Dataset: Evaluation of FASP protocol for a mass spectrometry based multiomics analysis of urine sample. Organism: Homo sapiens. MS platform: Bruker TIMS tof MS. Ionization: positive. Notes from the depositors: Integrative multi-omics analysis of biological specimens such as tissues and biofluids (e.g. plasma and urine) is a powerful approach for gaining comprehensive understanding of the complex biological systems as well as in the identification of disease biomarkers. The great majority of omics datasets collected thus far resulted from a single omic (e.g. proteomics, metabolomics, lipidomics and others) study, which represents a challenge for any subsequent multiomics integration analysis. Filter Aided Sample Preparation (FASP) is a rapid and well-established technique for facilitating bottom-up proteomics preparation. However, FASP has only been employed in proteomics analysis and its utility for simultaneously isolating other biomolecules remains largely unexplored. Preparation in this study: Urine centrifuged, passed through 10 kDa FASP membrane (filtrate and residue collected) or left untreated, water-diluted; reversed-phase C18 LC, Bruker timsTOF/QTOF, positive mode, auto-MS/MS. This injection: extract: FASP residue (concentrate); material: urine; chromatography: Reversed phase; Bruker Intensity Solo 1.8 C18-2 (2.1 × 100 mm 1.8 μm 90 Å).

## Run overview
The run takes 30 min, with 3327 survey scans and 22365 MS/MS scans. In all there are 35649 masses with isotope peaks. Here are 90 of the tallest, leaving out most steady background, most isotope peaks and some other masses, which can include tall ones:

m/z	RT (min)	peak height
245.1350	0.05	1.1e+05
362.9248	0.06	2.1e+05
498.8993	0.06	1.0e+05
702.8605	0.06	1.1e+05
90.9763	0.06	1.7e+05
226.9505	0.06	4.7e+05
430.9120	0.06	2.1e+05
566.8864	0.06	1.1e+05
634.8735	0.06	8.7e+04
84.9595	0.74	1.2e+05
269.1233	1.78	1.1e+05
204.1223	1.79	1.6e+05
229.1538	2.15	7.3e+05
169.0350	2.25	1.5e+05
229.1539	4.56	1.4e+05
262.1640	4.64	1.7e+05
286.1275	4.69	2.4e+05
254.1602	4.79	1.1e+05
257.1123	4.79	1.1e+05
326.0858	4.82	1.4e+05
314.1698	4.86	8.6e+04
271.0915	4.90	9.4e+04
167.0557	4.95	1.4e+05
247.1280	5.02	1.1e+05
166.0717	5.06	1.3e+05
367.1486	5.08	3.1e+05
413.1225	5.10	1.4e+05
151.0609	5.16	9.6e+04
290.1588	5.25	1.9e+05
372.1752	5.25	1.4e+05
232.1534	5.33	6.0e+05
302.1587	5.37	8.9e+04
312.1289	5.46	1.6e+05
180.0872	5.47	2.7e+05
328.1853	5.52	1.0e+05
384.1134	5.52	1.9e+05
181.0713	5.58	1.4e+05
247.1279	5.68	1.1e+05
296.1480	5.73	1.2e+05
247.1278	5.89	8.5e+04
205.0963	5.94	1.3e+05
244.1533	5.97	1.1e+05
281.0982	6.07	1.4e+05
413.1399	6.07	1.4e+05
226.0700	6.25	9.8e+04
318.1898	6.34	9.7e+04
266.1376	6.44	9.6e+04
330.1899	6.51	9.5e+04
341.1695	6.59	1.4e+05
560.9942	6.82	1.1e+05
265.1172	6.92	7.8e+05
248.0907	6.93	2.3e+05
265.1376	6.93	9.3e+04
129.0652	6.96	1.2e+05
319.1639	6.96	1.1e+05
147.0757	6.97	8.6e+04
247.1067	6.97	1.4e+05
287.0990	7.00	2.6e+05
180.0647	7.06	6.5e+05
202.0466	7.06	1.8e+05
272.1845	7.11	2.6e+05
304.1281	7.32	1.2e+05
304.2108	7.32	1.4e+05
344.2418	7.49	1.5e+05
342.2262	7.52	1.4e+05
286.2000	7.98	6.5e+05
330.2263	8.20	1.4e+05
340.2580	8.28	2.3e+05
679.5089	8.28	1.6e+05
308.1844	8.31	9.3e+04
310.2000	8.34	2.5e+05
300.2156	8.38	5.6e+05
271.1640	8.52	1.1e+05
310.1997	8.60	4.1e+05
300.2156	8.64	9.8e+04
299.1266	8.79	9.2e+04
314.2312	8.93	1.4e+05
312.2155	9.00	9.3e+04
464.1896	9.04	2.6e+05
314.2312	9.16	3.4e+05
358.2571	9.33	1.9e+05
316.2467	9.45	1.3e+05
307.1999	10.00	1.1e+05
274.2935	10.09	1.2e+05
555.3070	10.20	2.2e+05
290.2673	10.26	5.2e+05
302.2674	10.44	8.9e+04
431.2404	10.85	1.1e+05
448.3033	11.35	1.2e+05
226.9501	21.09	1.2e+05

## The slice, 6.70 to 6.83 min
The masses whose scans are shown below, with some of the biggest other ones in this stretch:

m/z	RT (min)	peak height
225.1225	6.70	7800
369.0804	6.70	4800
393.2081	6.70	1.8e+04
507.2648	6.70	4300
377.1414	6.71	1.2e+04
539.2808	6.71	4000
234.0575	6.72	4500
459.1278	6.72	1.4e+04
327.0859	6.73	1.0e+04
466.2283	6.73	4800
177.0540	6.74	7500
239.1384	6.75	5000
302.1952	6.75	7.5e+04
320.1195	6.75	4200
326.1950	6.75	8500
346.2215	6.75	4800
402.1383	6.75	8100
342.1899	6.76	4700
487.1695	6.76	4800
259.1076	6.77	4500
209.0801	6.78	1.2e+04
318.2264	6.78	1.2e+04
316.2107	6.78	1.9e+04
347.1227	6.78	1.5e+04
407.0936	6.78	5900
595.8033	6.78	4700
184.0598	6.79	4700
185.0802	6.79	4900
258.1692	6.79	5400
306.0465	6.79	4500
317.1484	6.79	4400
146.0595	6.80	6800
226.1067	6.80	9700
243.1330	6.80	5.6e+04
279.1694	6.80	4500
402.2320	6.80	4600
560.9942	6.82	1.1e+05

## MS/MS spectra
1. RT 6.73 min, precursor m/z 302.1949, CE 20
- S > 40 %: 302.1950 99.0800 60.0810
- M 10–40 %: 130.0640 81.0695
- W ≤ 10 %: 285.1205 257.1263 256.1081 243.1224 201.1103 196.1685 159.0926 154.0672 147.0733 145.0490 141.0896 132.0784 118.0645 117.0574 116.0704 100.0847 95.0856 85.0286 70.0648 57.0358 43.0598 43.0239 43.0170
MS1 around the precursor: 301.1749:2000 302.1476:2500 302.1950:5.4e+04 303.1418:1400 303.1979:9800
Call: C15H28NO5+; most likely C15H27NO5 as [M+H]+. No structure assigned.
Peak formulas, by exact mass:
  302.1950 = C15H28NO5+ precursor
  243.1224 = C12H19O5+ (loss of C3H9N)
  196.1685 = C12H22NO+ (loss of C3H6O4)
  145.0490 = C6H9O4+ (loss of C9H19NO)
  141.0896 = C8H13O2+ (loss of C7H15NO3)
  130.0640 = C9H8N+
  118.0645 = C8H8N+
  117.0574 = C8H7N+•
  116.0704 = C5H10NO2+ (loss of C10H18O3)
  99.0800 = C6H11O+
  95.0856 = C7H11+
  85.0286 = C4H5O2+
  81.0695 = C6H9+
  70.0648 = C4H8N+
  60.0810 = C3H10N+
  43.0170 = C2H3O+

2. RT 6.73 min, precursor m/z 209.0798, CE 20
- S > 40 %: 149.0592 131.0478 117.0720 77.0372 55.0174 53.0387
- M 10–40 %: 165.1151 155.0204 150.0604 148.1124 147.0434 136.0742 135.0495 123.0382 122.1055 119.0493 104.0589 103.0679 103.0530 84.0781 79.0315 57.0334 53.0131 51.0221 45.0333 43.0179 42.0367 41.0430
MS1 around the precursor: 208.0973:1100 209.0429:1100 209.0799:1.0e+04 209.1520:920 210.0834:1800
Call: The ion is C11H13O4+.
Peak formulas, by exact mass:
  149.0592 = C9H9O2+ (loss of C2H4O2)
  147.0434 = C9H7O2+ (loss of C2H6O2)
  131.0478 = C9H7O+ (loss of C2H6O3)
  119.0493 = C8H7O+ (loss of C3H6O3)
  103.0530 = C8H7+ (loss of C3H6O4)
  57.0334 = C3H5O+ (loss of C8H8O3)
  55.0174 = C3H3O+ (loss of C8H10O3)
  53.0387 = C4H5+ (loss of C7H8O4)
  51.0221 = C4H3+ (loss of C7H10O4)
  45.0333 = C2H5O+ (loss of C9H8O3)
  43.0179 = C2H3O+ (loss of C9H10O3)

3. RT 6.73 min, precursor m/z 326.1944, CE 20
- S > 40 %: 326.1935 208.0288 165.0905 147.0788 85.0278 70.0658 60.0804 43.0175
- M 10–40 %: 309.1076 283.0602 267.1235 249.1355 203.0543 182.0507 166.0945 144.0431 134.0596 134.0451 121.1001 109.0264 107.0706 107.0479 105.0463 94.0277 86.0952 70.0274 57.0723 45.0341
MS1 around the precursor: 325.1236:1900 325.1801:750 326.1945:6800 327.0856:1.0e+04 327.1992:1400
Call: acylcarnitine; CAR 10:3;O; C17H27NO5; [M+H]+.
Peak formulas, by exact mass:
  326.1935 = C17H28NO5+ precursor
  249.1355 = C14H19NO3+•
  165.0905 = C10H13O2+ (loss of C7H15NO3)
  144.0431 = C9H6NO+
  134.0596 = C8H8NO+ (loss of C9H20O4)
  134.0451 = C4H8NO4+ (loss of C13H20O)
  121.1001 = C9H13+
  107.0706 = C4H11O3+
  107.0479 = C7H7O+
  94.0277 = C5H4NO+
  86.0952 = C5H12N+
  85.0278 = C4H5O2+
  70.0658 = C4H8N+
  60.0804 = C3H10N+
  45.0341 = C2H5O+
  43.0175 = C2H3O+

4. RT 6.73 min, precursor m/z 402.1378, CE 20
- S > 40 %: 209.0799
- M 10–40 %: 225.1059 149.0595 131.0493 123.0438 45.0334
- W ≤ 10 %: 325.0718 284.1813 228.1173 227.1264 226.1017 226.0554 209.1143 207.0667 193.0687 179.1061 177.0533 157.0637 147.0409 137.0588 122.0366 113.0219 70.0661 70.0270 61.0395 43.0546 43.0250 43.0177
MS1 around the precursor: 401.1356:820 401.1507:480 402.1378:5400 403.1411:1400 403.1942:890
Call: C17H24NO10+; most likely C17H20O10 as [M+NH4]+. No structure assigned.
Peak formulas, by exact mass:
  227.1264 = C12H19O4+ (loss of C5H5NO6)
  226.0554 = C6H12NO8+ (loss of C11H12O2)
  209.0799 = C11H13O4+ (loss of C6H11NO6)
  179.1061 = C11H15O2+
  177.0533 = C10H9O3+
  157.0637 = C11H9O+
  149.0595 = C9H9O2+
  137.0588 = C8H9O2+
  131.0493 = C9H7O+
  123.0438 = C7H7O2+
  113.0219 = C5H5O3+
  45.0334 = C2H5O+
  43.0546 = C3H7+
  43.0177 = C2H3O+

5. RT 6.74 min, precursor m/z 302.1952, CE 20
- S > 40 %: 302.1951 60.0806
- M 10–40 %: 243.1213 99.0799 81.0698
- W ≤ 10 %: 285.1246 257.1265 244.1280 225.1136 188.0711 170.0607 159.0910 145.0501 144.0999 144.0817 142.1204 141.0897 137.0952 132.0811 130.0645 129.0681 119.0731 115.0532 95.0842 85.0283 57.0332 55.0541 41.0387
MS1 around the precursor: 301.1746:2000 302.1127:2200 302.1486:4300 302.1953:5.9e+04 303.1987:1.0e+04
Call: C15H28NO5+; most likely C15H27NO5 as [M+H]+. No structure assigned.
Peak formulas, by exact mass:
  302.1951 = C15H28NO5+ precursor
  243.1213 = C12H19O5+ (loss of C3H9N)
  141.0897 = C8H13O2+ (loss of C7H15NO3)
  137.0952 = C9H13O+ (loss of C6H15NO4)
  132.0811 = C9H10N+
  130.0645 = C9H8N+
  115.0532 = C9H7+
  99.0799 = C6H11O+
  95.0842 = C7H11+
  85.0283 = C4H5O2+
  81.0698 = C6H9+
  60.0806 = C3H10N+
  57.0332 = C3H5O+
  55.0541 = C4H7+
  41.0387 = C3H5+

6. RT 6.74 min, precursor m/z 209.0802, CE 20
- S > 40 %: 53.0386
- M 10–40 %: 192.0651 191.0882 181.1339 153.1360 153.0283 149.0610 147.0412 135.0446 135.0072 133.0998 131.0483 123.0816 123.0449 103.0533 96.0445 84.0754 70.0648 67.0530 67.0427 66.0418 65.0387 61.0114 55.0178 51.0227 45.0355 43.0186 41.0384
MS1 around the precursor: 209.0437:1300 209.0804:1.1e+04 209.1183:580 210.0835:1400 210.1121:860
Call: Elutes with scan 4, whose fragments include this mass, so it may be a piece formed before the scan. Without that clue: By mass alone: 153.0283 C6H5N2O3+, 103.0533 C8H7+, 70.0648 C4H8N+, 65.0387 C5H5+, 55.0178 C3H3O+, 53.0386 C4H5+, 51.0227 C4H3+, 41.0384 C3H5+. Possible markers: 70.0648 (proline immonium).

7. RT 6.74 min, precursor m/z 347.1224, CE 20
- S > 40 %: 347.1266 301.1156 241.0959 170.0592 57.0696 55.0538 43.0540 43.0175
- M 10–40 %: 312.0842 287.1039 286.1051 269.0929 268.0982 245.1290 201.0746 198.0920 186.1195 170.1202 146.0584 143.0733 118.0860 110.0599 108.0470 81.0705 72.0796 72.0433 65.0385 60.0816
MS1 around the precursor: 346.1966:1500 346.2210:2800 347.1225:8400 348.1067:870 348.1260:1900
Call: By mass alone: 118.0860 C5H12NO2+, 110.0599 C6H8NO+, 65.0385 C5H5+, 57.0696 C4H9+, 55.0538 C4H7+, 43.0540 C3H7+, 43.0175 C2H3O+.

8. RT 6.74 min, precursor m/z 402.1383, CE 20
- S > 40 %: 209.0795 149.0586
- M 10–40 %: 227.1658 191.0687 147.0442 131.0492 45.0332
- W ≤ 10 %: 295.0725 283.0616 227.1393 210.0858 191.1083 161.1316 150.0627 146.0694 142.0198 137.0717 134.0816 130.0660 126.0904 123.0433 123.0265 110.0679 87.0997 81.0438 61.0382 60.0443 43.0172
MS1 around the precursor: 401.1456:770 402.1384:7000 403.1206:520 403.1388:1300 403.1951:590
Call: Ion formula probably C17H24NO10+.
Peak formulas, by exact mass:
  209.0795 = C11H13O4+ (loss of C6H11NO6)
  191.0687 = C11H11O3+
  161.1316 = C12H17+
  149.0586 = C9H9O2+
  147.0442 = C9H7O2+
  131.0492 = C9H7O+
  123.0433 = C7H7O2+
  45.0332 = C2H5O+
  43.0172 = C2H3O+

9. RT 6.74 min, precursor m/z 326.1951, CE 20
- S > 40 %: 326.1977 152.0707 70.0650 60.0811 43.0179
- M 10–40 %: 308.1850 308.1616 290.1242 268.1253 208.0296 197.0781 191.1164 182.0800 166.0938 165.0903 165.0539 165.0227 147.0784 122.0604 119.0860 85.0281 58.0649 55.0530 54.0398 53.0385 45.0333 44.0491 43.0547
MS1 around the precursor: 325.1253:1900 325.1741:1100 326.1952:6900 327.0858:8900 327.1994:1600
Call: Precursor loses H2O to 308.1850. By mass alone: 85.0281 C4H5O2+, 70.0650 C4H8N+, 60.0811 C3H10N+, 58.0649 C3H8N+, 53.0385 C4H5+, 45.0333 C2H5O+, 44.0491 C2H6N+, 43.0179 C2H3O+. Possible markers: 85.0281 (the acylcarnitine marker), 70.0650 (proline immonium).

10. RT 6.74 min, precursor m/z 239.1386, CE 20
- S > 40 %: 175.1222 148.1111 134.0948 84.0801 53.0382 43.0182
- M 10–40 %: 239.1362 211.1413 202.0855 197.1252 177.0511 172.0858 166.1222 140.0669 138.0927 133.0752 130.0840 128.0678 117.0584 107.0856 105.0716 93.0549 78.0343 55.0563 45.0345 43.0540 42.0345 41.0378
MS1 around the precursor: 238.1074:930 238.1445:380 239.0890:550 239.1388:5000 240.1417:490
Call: Precursor loses CH2O2 + H2O to 175.1222. By mass alone: 172.0858 C10H10N3+, 166.1222 C10H16NO+, 148.1111 C10H14N+, 133.0752 C8H9N2+, 107.0856 C8H11+, 84.0801 C5H10N+, 53.0382 C4H5+, 43.0540 C3H7+, 43.0182 C2H3O+, 41.0378 C3H5+. Possible markers: 84.0801 (lysine or pipecolate immonium).

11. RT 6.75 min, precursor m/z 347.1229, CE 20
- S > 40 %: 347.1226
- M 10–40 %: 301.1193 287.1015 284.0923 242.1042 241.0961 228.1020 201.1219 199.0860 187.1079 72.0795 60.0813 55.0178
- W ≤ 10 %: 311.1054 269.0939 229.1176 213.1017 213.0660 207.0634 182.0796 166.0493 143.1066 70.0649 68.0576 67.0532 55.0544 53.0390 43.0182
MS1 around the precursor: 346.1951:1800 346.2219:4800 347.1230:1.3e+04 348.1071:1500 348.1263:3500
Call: Precursor loses C2H4O2 to 287.1015. By mass alone: 143.1066 C8H15O2+, 70.0649 C4H8N+, 55.0544 C4H7+, 55.0178 C3H3O+, 53.0390 C4H5+, 43.0182 C2H3O+. Possible markers: 70.0649 (proline immonium).

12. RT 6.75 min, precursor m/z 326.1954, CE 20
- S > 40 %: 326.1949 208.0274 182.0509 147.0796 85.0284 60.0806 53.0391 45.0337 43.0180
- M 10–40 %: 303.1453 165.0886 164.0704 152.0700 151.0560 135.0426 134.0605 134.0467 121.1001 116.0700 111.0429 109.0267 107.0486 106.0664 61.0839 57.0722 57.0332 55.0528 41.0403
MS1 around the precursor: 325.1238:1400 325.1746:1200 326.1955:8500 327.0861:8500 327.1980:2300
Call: [M+H]+ of CAR 10:3;O, C17H27NO5 (rule-based lipid annotation).
Peak formulas, by exact mass:
  326.1949 = C17H28NO5+ precursor
  164.0704 = C9H10NO2+ (loss of C8H18O3)
  152.0700 = C8H10NO2+ (loss of C9H18O3)
  147.0796 = C10H11O+ (loss of C7H17NO4)
  135.0426 = C8H7O2+ (loss of C9H21NO3)
  134.0605 = C8H8NO+ (loss of C9H20O4)
  121.1001 = C9H13+
  116.0700 = C5H10NO2+
  111.0429 = C6H7O2+
  107.0486 = C7H7O+
  85.0284 = C4H5O2+
  60.0806 = C3H10N+
  57.0332 = C3H5O+
  53.0391 = C4H5+
  45.0337 = C2H5O+
  43.0180 = C2H3O+

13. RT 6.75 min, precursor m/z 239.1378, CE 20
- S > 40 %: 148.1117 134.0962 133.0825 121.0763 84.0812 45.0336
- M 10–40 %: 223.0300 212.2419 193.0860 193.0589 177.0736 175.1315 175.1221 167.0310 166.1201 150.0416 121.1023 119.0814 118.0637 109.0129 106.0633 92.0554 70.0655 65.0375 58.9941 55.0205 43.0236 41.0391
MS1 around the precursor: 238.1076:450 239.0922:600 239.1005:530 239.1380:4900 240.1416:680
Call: Ion formula probably C12H19N2O3+.
Peak formulas, by exact mass:
  193.0860 = C11H13O3+ (loss of CH6N2)
  175.1221 = C11H15N2+ (loss of CH2O2 + H2O)
  150.0416 = C7H6N2O2+•
  148.1117 = C10H14N+ (loss of C2H5NO3)
  134.0962 = C9H12N+ (loss of C3H7NO3)
  121.0763 = C7H9N2+ (loss of C5H10O3)
  119.0814 = C4H11N2O2+ (loss of C8H8O)
  118.0637 = C8H8N+ (loss of C4H11NO3)
  84.0812 = C5H10N+ (loss of C7H9NO3)
  70.0655 = C4H8N+ (loss of C8H11NO3)
  65.0375 = C5H5+ (loss of C7H14N2O3)
  45.0336 = C2H5O+ (loss of C10H14N2O2)
  41.0391 = C3H5+ (loss of C9H14N2O3)

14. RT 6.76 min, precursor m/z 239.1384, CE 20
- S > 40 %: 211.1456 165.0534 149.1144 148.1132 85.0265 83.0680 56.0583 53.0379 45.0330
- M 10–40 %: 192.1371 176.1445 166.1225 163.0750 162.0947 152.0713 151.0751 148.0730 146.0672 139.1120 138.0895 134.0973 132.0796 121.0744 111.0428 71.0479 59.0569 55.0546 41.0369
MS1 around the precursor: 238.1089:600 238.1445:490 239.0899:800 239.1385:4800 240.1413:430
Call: By mass alone: 166.1225 C10H16NO+, 151.0751 C9H11O2+, 55.0546 C4H7+, 53.0379 C4H5+, 45.0330 C2H5O+.

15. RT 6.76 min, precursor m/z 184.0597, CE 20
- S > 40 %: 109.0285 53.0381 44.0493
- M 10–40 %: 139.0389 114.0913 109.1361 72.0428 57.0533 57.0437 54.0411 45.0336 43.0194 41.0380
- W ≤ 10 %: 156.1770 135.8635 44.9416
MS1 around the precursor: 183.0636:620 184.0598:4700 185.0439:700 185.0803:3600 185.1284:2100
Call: The ion is C8H10NO4+.
Possible structures for C8H9NO4 [M+H]+ (probability):
  2-[(5-methylfuran-2-carbonyl)amino]acetic acid, Cc1ccc(C(=O)NCC(=O)O)o1 17%
  something else 83%
Peak formulas, by exact mass:
  139.0389 = C7H7O3+ (loss of CH3NO)
  109.0285 = C6H5O2+ (loss of C2H5NO2)
  53.0381 = C4H5+ (loss of C4H5NO4)
  45.0336 = C2H5O+ (loss of C6H5NO3)
  44.0493 = C2H6N+ (loss of C6H4O4)
  41.0380 = C3H5+ (loss of C5H5NO4)

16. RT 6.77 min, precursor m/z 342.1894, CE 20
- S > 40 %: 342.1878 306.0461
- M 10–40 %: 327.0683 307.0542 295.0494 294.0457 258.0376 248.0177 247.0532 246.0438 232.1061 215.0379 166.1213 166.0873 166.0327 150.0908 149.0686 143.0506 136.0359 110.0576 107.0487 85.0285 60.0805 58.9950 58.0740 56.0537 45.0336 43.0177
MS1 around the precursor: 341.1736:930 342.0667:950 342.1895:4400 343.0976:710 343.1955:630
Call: By mass alone: 150.0908 C9H12NO+, 107.0487 C7H7O+, 85.0285 C4H5O2+, 60.0805 C3H10N+, 45.0336 C2H5O+, 43.0177 C2H3O+.

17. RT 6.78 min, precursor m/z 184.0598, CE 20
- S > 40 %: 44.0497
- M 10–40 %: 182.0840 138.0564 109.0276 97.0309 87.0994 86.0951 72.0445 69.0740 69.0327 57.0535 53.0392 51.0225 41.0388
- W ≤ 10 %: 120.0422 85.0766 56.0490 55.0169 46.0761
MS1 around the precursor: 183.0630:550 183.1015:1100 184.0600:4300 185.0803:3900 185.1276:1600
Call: The ion is C8H10NO4+. A better scan would help confirm this.
Possible structures for C8H9NO4 [M+H]+ (probability):
  2-[(5-methylfuran-2-carbonyl)amino]acetic acid, Cc1ccc(C(=O)NCC(=O)O)o1 14%
  something else 86%
Peak formulas, by exact mass:
  109.0276 = C6H5O2+ (loss of C2H5NO2)
  72.0445 = C3H6NO+ (loss of C5H4O3)
  69.0327 = C4H5O+ (loss of C4H5NO3)
  56.0490 = C3H6N+ (loss of C5H4O4)
  53.0392 = C4H5+ (loss of C4H5NO4)
  51.0225 = C4H3+ (loss of C4H7NO4)
  44.0497 = C2H6N+ (loss of C6H4O4)
  41.0388 = C3H5+ (loss of C5H5NO4)

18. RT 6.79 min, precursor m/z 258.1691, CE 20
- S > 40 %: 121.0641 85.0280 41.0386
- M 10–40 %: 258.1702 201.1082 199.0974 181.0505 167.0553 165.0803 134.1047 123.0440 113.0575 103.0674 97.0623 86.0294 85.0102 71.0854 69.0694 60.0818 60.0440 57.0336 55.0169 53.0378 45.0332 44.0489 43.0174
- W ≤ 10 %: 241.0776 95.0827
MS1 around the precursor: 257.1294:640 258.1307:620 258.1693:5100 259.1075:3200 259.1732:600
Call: Ion formula probably C13H24NO4+.
Peak formulas, by exact mass:
  258.1702 = C13H24NO4+ precursor
  123.0440 = C7H7O2+
  121.0641 = C8H9O+
  85.0280 = C4H5O2+ (loss of C9H19NO2)
  71.0854 = C5H11+ (loss of C8H13NO4)
  69.0694 = C5H9+ (loss of C8H15NO4)
  60.0440 = C2H6NO+ (loss of C11H18O3)
  57.0336 = C3H5O+
  55.0169 = C3H3O+
  53.0378 = C4H5+
  45.0332 = C2H5O+
  44.0489 = C2H6N+
  43.0174 = C2H3O+
  41.0386 = C3H5+

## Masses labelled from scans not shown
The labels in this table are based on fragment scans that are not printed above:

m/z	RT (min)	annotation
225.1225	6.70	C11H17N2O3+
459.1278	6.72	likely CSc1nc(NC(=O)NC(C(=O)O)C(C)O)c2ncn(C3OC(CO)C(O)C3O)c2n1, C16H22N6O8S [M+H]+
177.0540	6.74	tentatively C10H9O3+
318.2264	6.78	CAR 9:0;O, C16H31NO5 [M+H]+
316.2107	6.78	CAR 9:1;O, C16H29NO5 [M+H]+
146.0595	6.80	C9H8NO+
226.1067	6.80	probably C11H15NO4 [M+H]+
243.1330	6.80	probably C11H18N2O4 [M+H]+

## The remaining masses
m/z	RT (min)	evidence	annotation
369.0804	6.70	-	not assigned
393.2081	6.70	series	likely an ethoxylated polymer, one of a series 44.026 Da apart in neutral mass
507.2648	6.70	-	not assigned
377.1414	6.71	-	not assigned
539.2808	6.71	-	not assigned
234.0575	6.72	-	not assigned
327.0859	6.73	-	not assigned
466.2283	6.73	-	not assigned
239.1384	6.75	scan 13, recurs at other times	tentatively C12H19N2O3+ (perhaps background, or a peak's tail)
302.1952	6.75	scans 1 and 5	probably C15H27NO5 [M+H]+
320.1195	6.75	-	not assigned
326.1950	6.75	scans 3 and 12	CAR 10:3;O, C17H27NO5 [M+H]+
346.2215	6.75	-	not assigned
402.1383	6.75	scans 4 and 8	probably C17H20O10 [M+NH4]+
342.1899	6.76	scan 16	not assigned
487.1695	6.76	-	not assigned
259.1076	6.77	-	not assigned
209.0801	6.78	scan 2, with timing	C11H13O4+, probably an in-source fragment of the molecule that gives 402.1383 (C17H20O10)
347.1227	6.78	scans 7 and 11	not assigned
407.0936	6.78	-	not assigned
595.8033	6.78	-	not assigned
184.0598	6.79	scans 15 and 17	C8H10NO4+
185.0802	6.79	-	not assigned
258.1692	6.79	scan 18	tentatively C13H24NO4+
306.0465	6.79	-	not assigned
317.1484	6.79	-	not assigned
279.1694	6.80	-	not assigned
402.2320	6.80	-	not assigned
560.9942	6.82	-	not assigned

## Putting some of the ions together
- At 6.75 min, 2 masses probably come from one molecule, C17H20O10: 402.1383 [M+NH4]+ and 209.0801 fragment.